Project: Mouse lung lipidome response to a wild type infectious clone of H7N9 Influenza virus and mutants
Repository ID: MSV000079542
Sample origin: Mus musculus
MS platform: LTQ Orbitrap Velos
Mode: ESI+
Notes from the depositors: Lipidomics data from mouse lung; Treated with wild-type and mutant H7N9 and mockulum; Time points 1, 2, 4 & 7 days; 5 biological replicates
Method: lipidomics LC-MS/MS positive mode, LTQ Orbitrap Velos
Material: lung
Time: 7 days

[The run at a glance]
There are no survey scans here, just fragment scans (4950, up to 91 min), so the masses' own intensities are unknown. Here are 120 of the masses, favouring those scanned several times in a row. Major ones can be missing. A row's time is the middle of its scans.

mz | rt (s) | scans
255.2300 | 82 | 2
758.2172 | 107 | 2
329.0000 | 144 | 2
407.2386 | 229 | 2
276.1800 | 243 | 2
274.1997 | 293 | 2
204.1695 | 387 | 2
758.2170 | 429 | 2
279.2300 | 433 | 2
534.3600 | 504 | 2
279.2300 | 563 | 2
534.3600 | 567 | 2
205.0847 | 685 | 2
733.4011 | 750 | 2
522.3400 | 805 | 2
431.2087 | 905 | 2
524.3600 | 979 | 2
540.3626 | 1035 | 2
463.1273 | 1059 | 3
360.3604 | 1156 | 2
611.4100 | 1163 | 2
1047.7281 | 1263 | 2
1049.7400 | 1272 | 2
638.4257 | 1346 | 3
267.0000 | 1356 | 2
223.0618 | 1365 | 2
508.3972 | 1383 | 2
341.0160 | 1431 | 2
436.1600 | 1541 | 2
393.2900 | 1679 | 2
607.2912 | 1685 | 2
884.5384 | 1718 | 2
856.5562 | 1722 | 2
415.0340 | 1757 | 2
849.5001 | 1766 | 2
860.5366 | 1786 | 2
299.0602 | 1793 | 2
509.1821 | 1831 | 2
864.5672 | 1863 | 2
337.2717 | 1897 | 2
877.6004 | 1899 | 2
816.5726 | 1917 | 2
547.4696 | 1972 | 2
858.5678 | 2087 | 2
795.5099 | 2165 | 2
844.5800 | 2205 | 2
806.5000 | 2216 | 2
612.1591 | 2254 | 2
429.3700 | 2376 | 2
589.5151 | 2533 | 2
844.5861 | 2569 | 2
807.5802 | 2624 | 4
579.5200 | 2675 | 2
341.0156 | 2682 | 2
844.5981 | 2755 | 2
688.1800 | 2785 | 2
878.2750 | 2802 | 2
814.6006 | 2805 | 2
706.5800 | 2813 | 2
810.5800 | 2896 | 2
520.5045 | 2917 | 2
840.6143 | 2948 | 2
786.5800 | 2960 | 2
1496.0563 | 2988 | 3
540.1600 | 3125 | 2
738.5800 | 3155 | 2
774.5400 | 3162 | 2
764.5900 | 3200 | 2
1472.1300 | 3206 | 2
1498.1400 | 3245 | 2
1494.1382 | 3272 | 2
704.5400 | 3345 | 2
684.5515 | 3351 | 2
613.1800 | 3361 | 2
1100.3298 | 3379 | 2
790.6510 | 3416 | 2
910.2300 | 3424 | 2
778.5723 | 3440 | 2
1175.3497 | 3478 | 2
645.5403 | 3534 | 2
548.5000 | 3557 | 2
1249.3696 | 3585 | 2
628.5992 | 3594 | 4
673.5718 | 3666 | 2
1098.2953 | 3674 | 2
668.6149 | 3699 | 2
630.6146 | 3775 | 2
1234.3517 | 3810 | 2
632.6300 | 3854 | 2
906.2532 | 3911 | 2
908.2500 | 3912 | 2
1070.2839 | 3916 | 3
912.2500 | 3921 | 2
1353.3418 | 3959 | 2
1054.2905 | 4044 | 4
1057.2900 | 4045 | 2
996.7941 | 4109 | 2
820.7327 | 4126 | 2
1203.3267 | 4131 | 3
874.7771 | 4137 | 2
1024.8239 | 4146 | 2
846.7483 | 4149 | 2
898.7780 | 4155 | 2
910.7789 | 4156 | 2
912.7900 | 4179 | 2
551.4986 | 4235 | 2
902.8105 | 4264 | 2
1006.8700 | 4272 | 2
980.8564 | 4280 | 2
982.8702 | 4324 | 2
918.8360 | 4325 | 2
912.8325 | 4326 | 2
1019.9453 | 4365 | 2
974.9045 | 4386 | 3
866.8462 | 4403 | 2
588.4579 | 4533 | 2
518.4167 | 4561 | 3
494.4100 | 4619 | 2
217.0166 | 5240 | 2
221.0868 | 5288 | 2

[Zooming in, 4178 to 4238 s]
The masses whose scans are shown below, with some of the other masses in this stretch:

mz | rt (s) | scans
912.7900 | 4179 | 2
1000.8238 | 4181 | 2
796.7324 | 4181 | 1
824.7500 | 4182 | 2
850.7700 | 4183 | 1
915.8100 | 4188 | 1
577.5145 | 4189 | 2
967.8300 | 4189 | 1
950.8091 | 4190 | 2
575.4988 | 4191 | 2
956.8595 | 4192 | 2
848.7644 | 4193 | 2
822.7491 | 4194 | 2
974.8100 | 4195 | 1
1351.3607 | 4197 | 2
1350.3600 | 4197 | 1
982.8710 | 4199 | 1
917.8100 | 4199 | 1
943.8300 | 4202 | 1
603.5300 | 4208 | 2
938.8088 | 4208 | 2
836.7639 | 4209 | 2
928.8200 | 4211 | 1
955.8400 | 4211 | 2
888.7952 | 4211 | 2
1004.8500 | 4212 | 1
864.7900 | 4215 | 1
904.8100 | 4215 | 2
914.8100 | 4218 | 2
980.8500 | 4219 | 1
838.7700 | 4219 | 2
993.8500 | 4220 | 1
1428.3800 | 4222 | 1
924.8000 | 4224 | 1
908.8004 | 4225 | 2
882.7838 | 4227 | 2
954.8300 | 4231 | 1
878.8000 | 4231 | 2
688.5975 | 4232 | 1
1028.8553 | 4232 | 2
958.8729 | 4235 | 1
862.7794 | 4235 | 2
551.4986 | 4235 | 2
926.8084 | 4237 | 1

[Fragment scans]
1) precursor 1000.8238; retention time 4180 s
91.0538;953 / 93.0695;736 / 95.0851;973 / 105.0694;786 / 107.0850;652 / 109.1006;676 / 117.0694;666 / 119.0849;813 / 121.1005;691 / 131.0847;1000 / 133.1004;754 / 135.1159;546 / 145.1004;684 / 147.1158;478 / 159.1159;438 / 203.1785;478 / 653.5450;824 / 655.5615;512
Lipid: TG 62:10 (C65H106O6, [M+NH4]+). Sum composition; the individual chains are not resolved.
Annotated peaks: 655.5615 = C43H75O4+; 653.5450 = C43H73O4+; 203.1785 = C15H23+; 159.1159 = C12H15+; 147.1158 = C11H15+; 145.1004 = C11H13+; 135.1159 = C10H15+; 133.1004 = C10H13+; 131.0847 = C10H11+; 121.1005 = C9H13+; 119.0849 = C9H11+; 117.0694 = C9H9+; 109.1006 = C8H13+; 107.0850 = C8H11+; 105.0694 = C8H9+; 95.0851 = C7H11+; 93.0695 = C7H9+; 91.0538 = C7H7+

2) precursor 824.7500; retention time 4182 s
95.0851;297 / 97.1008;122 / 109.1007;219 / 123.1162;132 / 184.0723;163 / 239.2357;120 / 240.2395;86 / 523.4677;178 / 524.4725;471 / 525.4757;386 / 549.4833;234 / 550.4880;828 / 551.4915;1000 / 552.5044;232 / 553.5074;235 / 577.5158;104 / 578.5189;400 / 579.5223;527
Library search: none. Formula: undetermined. Low-mass fragments fit 123.1162 C9H15+, 109.1007 C8H13+, 97.1008 C7H13+, 95.0851 C7H11+.

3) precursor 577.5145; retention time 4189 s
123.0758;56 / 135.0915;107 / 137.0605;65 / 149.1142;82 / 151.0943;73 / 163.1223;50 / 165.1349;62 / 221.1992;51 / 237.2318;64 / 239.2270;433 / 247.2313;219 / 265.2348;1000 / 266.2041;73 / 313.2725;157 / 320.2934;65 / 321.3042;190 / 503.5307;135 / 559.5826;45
Composition C37H69O4+; not identified further. A better scan would help confirm this.

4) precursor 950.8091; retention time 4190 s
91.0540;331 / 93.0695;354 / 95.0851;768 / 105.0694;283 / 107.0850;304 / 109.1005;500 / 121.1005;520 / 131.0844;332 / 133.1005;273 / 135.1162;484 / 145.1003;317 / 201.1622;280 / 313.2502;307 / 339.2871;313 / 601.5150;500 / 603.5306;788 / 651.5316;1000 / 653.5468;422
triacylglycerol; TG 58:7; C61H104O6; [M+NH4]+.
Annotated peaks: 653.5468 = C43H73O4+; 651.5316 = C43H71O4+; 603.5306 = C39H71O4+; 601.5150 = C39H69O4+; 339.2871 = C21H39O3+; 313.2502 = C22H33O+; 201.1622 = C15H21+; 145.1003 = C11H13+; 135.1162 = C10H15+; 133.1005 = C10H13+; 131.0844 = C10H11+; 121.1005 = C9H13+; 109.1005 = C8H13+; 107.0850 = C8H11+; 105.0694 = C8H9+; 95.0851 = C7H11+; 93.0695 = C7H9+; 91.0540 = C7H7+

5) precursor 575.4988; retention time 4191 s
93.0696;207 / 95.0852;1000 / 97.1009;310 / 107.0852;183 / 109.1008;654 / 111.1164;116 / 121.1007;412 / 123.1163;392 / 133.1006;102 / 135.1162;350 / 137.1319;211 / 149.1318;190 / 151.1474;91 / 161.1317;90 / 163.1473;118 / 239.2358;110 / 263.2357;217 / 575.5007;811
Composition C37H67O4+; not identified further. (p = 0.99). Class: Glycerolipids.
Annotated peaks: 575.5007 = C37H67O4+ precursor; 263.2357 = C18H31O+; 239.2358 = C16H31O+; 163.1473 = C12H19+; 161.1317 = C12H17+; 151.1474 = C11H19+; 149.1318 = C11H17+; 137.1319 = C10H17+; 135.1162 = C10H15+; 133.1006 = C10H13+; 123.1163 = C9H15+; 121.1007 = C9H13+; 111.1164 = C8H15+; 109.1008 = C8H13+; 107.0852 = C8H11+; 97.1009 = C7H13+; 95.0852 = C7H11+; 93.0696 = C7H9+

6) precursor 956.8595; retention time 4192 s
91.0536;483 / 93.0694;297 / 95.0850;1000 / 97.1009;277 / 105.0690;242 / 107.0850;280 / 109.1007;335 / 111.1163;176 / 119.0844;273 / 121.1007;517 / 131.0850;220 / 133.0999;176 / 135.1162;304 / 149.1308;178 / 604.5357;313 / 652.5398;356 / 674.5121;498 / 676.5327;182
Ion formula probably C61H114NO6+.
Annotated peaks: 149.1308 = C11H17+; 135.1162 = C10H15+; 133.0999 = C10H13+; 131.0850 = C10H11+; 121.1007 = C9H13+; 119.0844 = C9H11+; 111.1163 = C8H15+; 109.1007 = C8H13+; 107.0850 = C8H11+; 105.0690 = C8H9+; 97.1009 = C7H13+; 95.0850 = C7H11+; 93.0694 = C7H9+; 91.0536 = C7H7+

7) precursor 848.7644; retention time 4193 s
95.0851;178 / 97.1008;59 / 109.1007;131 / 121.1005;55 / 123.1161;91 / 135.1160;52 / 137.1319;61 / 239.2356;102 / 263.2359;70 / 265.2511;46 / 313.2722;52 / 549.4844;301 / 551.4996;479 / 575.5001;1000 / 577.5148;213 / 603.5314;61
Level 3: TG 50:2 | C53H98O6 | [M+NH4]+.
Annotated peaks: 603.5314 = C39H71O4+; 577.5148 = C37H69O4+; 575.5001 = C37H67O4+; 551.4996 = C35H67O4+; 549.4844 = C35H65O4+; 313.2722 = C19H37O3+; 265.2511 = C18H33O+; 263.2359 = C18H31O+; 239.2356 = C16H31O+; 137.1319 = C10H17+; 135.1160 = C10H15+; 123.1161 = C9H15+; 121.1005 = C9H13+; 109.1007 = C8H13+; 97.1008 = C7H13+; 95.0851 = C7H11+

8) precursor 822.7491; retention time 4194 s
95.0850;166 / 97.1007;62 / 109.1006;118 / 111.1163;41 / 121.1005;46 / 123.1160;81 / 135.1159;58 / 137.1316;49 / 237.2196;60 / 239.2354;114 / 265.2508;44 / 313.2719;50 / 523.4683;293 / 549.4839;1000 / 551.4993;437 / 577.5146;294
[M+NH4]+ of TG 48:1, C51H96O6 (rule-based lipid annotation).
Annotated peaks: 577.5146 = C37H69O4+; 551.4993 = C35H67O4+; 549.4839 = C35H65O4+; 523.4683 = C33H63O4+; 313.2719 = C19H37O3+; 265.2508 = C18H33O+; 239.2354 = C16H31O+; 237.2196 = C16H29O+; 137.1316 = C10H17+; 135.1159 = C10H15+; 123.1160 = C9H15+; 121.1005 = C9H13+; 111.1163 = C8H15+; 109.1006 = C8H13+; 97.1007 = C7H13+; 95.0850 = C7H11+

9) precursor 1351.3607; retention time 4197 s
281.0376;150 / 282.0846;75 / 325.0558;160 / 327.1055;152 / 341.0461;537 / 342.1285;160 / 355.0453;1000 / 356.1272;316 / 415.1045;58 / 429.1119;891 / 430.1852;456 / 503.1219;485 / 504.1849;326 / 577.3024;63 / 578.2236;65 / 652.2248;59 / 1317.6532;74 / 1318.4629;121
Reads as siloxane background ion. A better scan would help confirm this. (p = 0.93)

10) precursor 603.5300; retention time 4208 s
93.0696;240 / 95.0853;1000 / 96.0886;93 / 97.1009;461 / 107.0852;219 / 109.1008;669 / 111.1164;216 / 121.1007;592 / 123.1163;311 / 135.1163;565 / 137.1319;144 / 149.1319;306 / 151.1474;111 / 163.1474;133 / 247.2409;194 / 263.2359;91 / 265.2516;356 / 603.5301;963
Composition C39H71O4+; not identified further. (p = 1.00). Class: Glycerolipids.
Annotated peaks: 603.5301 = C39H71O4+ precursor; 265.2516 = C18H33O+; 263.2359 = C18H31O+; 247.2409 = C18H31+; 163.1474 = C12H19+; 151.1474 = C11H19+; 149.1319 = C11H17+; 137.1319 = C10H17+; 135.1163 = C10H15+; 123.1163 = C9H15+; 121.1007 = C9H13+; 111.1164 = C8H15+; 109.1008 = C8H13+; 107.0852 = C8H11+; 97.1009 = C7H13+; 95.0853 = C7H11+; 93.0696 = C7H9+

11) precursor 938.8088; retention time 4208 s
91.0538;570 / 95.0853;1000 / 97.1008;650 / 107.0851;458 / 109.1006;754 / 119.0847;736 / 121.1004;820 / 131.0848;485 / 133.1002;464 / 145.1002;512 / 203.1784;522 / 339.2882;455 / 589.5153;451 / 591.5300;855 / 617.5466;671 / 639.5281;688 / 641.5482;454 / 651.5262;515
Ion C60H108NO6+, likely [M+NH4]+ of C60H104O6; structure open. (p = 0.97). Class: Glycerolipids.
Annotated peaks: 641.5482 = C42H73O4+; 617.5466 = C40H73O4+; 591.5300 = C38H71O4+; 589.5153 = C38H69O4+; 339.2882 = C21H39O3+; 203.1784 = C15H23+; 145.1002 = C11H13+; 133.1002 = C10H13+; 131.0848 = C10H11+; 121.1004 = C9H13+; 119.0847 = C9H11+; 109.1006 = C8H13+; 107.0851 = C8H11+; 97.1008 = C7H13+; 95.0853 = C7H11+; 91.0538 = C7H7+

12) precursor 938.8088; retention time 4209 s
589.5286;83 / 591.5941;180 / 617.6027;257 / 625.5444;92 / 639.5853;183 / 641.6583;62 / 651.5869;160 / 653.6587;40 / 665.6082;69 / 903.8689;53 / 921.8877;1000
Ion formula probably C60H108NO6+. Much of the strong signal is not assigned to this ion.

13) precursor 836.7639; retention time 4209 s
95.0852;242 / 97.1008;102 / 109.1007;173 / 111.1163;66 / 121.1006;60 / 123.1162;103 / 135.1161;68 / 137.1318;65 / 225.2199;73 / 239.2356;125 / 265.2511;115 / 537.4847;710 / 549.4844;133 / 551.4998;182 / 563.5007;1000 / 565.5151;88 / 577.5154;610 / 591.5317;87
Lipid: TG 49:1 (C52H98O6, [M+NH4]+).
Annotated peaks: 591.5317 = C38H71O4+; 577.5154 = C37H69O4+; 565.5151 = C36H69O4+; 563.5007 = C36H67O4+; 551.4998 = C35H67O4+; 549.4844 = C35H65O4+; 537.4847 = C34H65O4+; 265.2511 = C18H33O+; 239.2356 = C16H31O+; 225.2199 = C15H29O+; 137.1318 = C10H17+; 135.1161 = C10H15+; 123.1162 = C9H15+; 121.1006 = C9H13+; 111.1163 = C8H15+; 109.1007 = C8H13+; 97.1008 = C7H13+; 95.0852 = C7H11+

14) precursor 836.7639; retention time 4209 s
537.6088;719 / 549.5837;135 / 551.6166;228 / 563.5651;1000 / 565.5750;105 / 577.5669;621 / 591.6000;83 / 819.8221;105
Composition C52H102NO6+; not identified further. A better scan would help confirm this.

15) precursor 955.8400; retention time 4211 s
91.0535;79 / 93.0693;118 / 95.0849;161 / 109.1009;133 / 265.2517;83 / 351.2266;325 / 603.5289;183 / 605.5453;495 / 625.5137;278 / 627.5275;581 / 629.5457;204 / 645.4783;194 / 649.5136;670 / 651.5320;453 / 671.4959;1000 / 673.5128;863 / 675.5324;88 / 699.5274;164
Ion formula probably C60H111N2O6+. Another ion of the same compound would help confirm this. (p = 0.55).
Annotated peaks: 673.5128 = C40H69N2O6+; 649.5136 = C38H69N2O6+; 645.4783 = C38H65N2O6+; 627.5275 = C36H71N2O6+; 351.2266 = C19H31N2O4+; 265.2517 = C18H33O+; 109.1009 = C8H13+; 95.0849 = C7H11+; 93.0693 = C7H9+; 91.0535 = C7H7+

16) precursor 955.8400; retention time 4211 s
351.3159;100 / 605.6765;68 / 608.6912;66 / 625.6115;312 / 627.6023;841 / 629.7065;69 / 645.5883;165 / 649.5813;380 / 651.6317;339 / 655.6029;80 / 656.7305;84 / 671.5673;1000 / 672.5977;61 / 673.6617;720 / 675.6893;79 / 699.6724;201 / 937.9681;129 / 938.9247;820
Ion formula probably C61H112NO6+. What was isolated is the M+1 isotope of that ion.

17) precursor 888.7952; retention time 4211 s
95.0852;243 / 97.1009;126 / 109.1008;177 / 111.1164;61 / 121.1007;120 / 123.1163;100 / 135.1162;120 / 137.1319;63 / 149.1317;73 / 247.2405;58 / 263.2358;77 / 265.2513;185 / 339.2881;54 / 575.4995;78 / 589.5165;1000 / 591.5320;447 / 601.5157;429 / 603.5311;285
Level 3: TG 53:3 | C56H102O6 | [M+NH4]+.
Annotated peaks: 603.5311 = C39H71O4+; 601.5157 = C39H69O4+; 591.5320 = C38H71O4+; 589.5165 = C38H69O4+; 575.4995 = C37H67O4+; 339.2881 = C21H39O3+; 265.2513 = C18H33O+; 263.2358 = C18H31O+; 247.2405 = C18H31+; 149.1317 = C11H17+; 137.1319 = C10H17+; 135.1162 = C10H15+; 123.1163 = C9H15+; 121.1007 = C9H13+; 111.1164 = C8H15+; 109.1008 = C8H13+; 97.1009 = C7H13+; 95.0852 = C7H11+

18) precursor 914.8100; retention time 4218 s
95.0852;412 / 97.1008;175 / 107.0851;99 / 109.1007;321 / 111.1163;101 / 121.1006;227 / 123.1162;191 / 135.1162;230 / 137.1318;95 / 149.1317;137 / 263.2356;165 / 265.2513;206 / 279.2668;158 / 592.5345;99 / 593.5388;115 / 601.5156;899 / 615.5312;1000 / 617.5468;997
Lipid: TG 55:4 (C58H104O6, [M+NH4]+). Only the total of carbons and double bonds is known.
Annotated peaks: 617.5468 = C40H73O4+; 615.5312 = C40H71O4+; 601.5156 = C39H69O4+; 279.2668 = C19H35O+; 265.2513 = C18H33O+; 263.2356 = C18H31O+; 149.1317 = C11H17+; 137.1318 = C10H17+; 135.1162 = C10H15+; 123.1162 = C9H15+; 121.1006 = C9H13+; 111.1163 = C8H15+; 109.1007 = C8H13+; 107.0851 = C8H11+; 97.1008 = C7H13+; 95.0852 = C7H11+

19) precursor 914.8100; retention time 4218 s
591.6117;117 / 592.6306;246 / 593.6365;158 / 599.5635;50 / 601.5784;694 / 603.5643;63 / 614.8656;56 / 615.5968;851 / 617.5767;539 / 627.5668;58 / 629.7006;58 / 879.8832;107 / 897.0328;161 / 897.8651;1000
Ion formula probably C58H108NO6+.

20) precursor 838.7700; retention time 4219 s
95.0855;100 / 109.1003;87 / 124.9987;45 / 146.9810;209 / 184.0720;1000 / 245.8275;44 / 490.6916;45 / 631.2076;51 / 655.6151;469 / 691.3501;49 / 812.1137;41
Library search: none. Formula: undetermined. Low-mass fragments fit 109.1003 C8H13+, 95.0855 C7H11+.

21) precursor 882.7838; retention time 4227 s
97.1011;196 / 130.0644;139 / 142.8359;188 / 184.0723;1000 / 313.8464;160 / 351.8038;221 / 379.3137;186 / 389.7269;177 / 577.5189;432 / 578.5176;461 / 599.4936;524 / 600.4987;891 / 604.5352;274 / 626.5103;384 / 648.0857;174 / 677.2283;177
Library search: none. Formula: undetermined. Low-mass fragments fit 130.0644 C9H8N+, 97.1011 C7H13+.

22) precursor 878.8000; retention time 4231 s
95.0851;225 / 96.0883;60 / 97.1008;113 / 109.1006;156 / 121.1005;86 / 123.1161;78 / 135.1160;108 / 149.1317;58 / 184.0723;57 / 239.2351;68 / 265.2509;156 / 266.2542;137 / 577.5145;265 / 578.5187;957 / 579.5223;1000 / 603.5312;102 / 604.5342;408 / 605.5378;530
Ion formula probably C55H106NO6+. What was isolated is the M+2 isotope of that ion.

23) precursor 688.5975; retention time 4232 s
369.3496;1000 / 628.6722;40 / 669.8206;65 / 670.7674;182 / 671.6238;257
[M+NH4]+ of CE 20:5, C47H74O2 (rule-based lipid annotation). The chain is known only by its carbons and double bonds.
Annotated peaks: 369.3496 = C27H45+

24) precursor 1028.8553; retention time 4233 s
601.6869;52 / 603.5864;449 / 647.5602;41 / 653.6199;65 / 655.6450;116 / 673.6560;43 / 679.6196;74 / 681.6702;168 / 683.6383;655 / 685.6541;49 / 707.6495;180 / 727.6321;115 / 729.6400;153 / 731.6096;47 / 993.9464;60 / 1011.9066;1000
Ion formula probably C67H114NO6+.

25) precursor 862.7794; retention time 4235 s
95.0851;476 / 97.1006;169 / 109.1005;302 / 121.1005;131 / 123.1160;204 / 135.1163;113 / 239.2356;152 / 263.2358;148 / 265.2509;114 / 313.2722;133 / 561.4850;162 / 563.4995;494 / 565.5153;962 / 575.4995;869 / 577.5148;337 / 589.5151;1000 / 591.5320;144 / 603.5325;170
Lipid: TG 51:2 (C54H100O6, [M+NH4]+). Sum composition; the individual chains are not resolved.
Annotated peaks: 603.5325 = C39H71O4+; 591.5320 = C38H71O4+; 589.5151 = C38H69O4+; 577.5148 = C37H69O4+; 575.4995 = C37H67O4+; 565.5153 = C36H69O4+; 563.4995 = C36H67O4+; 561.4850 = C36H65O4+; 313.2722 = C19H37O3+; 265.2509 = C18H33O+; 263.2358 = C18H31O+; 239.2356 = C16H31O+; 135.1163 = C10H15+; 123.1160 = C9H15+; 121.1005 = C9H13+; 109.1005 = C8H13+; 97.1006 = C7H13+; 95.0851 = C7H11+

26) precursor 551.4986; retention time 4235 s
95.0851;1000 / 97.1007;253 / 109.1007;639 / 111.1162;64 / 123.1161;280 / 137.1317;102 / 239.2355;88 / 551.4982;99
Composition C35H67O4+; not identified further. (p = 1.00). Class: Glycerolipids.
Annotated peaks: 551.4982 = C35H67O4+ precursor; 239.2355 = C16H31O+; 137.1317 = C10H17+; 123.1161 = C9H15+; 111.1162 = C8H15+; 109.1007 = C8H13+; 97.1007 = C7H13+; 95.0851 = C7H11+

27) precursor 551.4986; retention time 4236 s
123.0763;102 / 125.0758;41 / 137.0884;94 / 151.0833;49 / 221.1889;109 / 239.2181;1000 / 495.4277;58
Composition C35H67O4+; not identified further. A better scan would help confirm this.

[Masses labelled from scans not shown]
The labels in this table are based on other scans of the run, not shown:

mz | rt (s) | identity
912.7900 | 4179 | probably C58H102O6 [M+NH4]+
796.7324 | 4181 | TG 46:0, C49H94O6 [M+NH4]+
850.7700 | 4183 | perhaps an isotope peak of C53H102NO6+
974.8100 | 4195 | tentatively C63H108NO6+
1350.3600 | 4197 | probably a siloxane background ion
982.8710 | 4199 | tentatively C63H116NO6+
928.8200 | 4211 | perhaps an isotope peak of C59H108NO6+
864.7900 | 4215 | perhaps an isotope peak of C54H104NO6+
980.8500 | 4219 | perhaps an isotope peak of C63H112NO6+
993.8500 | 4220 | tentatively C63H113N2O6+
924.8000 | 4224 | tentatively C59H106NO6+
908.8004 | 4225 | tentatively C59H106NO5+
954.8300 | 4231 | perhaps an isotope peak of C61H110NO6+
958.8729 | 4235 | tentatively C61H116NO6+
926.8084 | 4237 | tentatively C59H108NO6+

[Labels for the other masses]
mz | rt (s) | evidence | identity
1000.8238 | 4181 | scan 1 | TG 62:10, C65H106O6 [M+NH4]+
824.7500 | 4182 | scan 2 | unassigned
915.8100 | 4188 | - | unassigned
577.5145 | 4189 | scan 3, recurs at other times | probably C37H69O4+ (perhaps background, or a peak's tail)
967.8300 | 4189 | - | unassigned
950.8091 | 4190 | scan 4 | TG 58:7, C61H104O6 [M+NH4]+
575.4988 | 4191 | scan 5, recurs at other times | C37H67O4+ (perhaps background, or a peak's tail)
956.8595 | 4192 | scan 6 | tentatively C61H114NO6+
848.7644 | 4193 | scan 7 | TG 50:2, C53H98O6 [M+NH4]+
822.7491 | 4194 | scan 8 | TG 48:1, C51H96O6 [M+NH4]+
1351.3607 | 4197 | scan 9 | probably a siloxane background ion
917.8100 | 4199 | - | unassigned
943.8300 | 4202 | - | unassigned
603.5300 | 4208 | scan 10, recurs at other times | C39H71O4+ (perhaps background, or a peak's tail)
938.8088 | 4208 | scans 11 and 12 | probably C60H104O6 [M+NH4]+
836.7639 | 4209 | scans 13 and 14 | TG 49:1, C52H98O6 [M+NH4]+
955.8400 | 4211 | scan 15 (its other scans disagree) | tentatively C60H111N2O6+
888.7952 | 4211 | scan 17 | TG 53:3, C56H102O6 [M+NH4]+
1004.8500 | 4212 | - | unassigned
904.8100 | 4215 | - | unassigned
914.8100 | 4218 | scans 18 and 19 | TG 55:4, C58H104O6 [M+NH4]+
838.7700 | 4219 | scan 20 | unassigned
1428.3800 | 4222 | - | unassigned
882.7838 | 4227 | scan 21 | unassigned
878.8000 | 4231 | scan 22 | perhaps an isotope peak of C55H106NO6+
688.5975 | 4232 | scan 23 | CE 20:5, C47H74O2 [M+NH4]+
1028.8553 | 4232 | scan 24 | tentatively C67H114NO6+
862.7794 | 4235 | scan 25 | TG 51:2, C54H100O6 [M+NH4]+
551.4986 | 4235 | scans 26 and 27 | C35H67O4+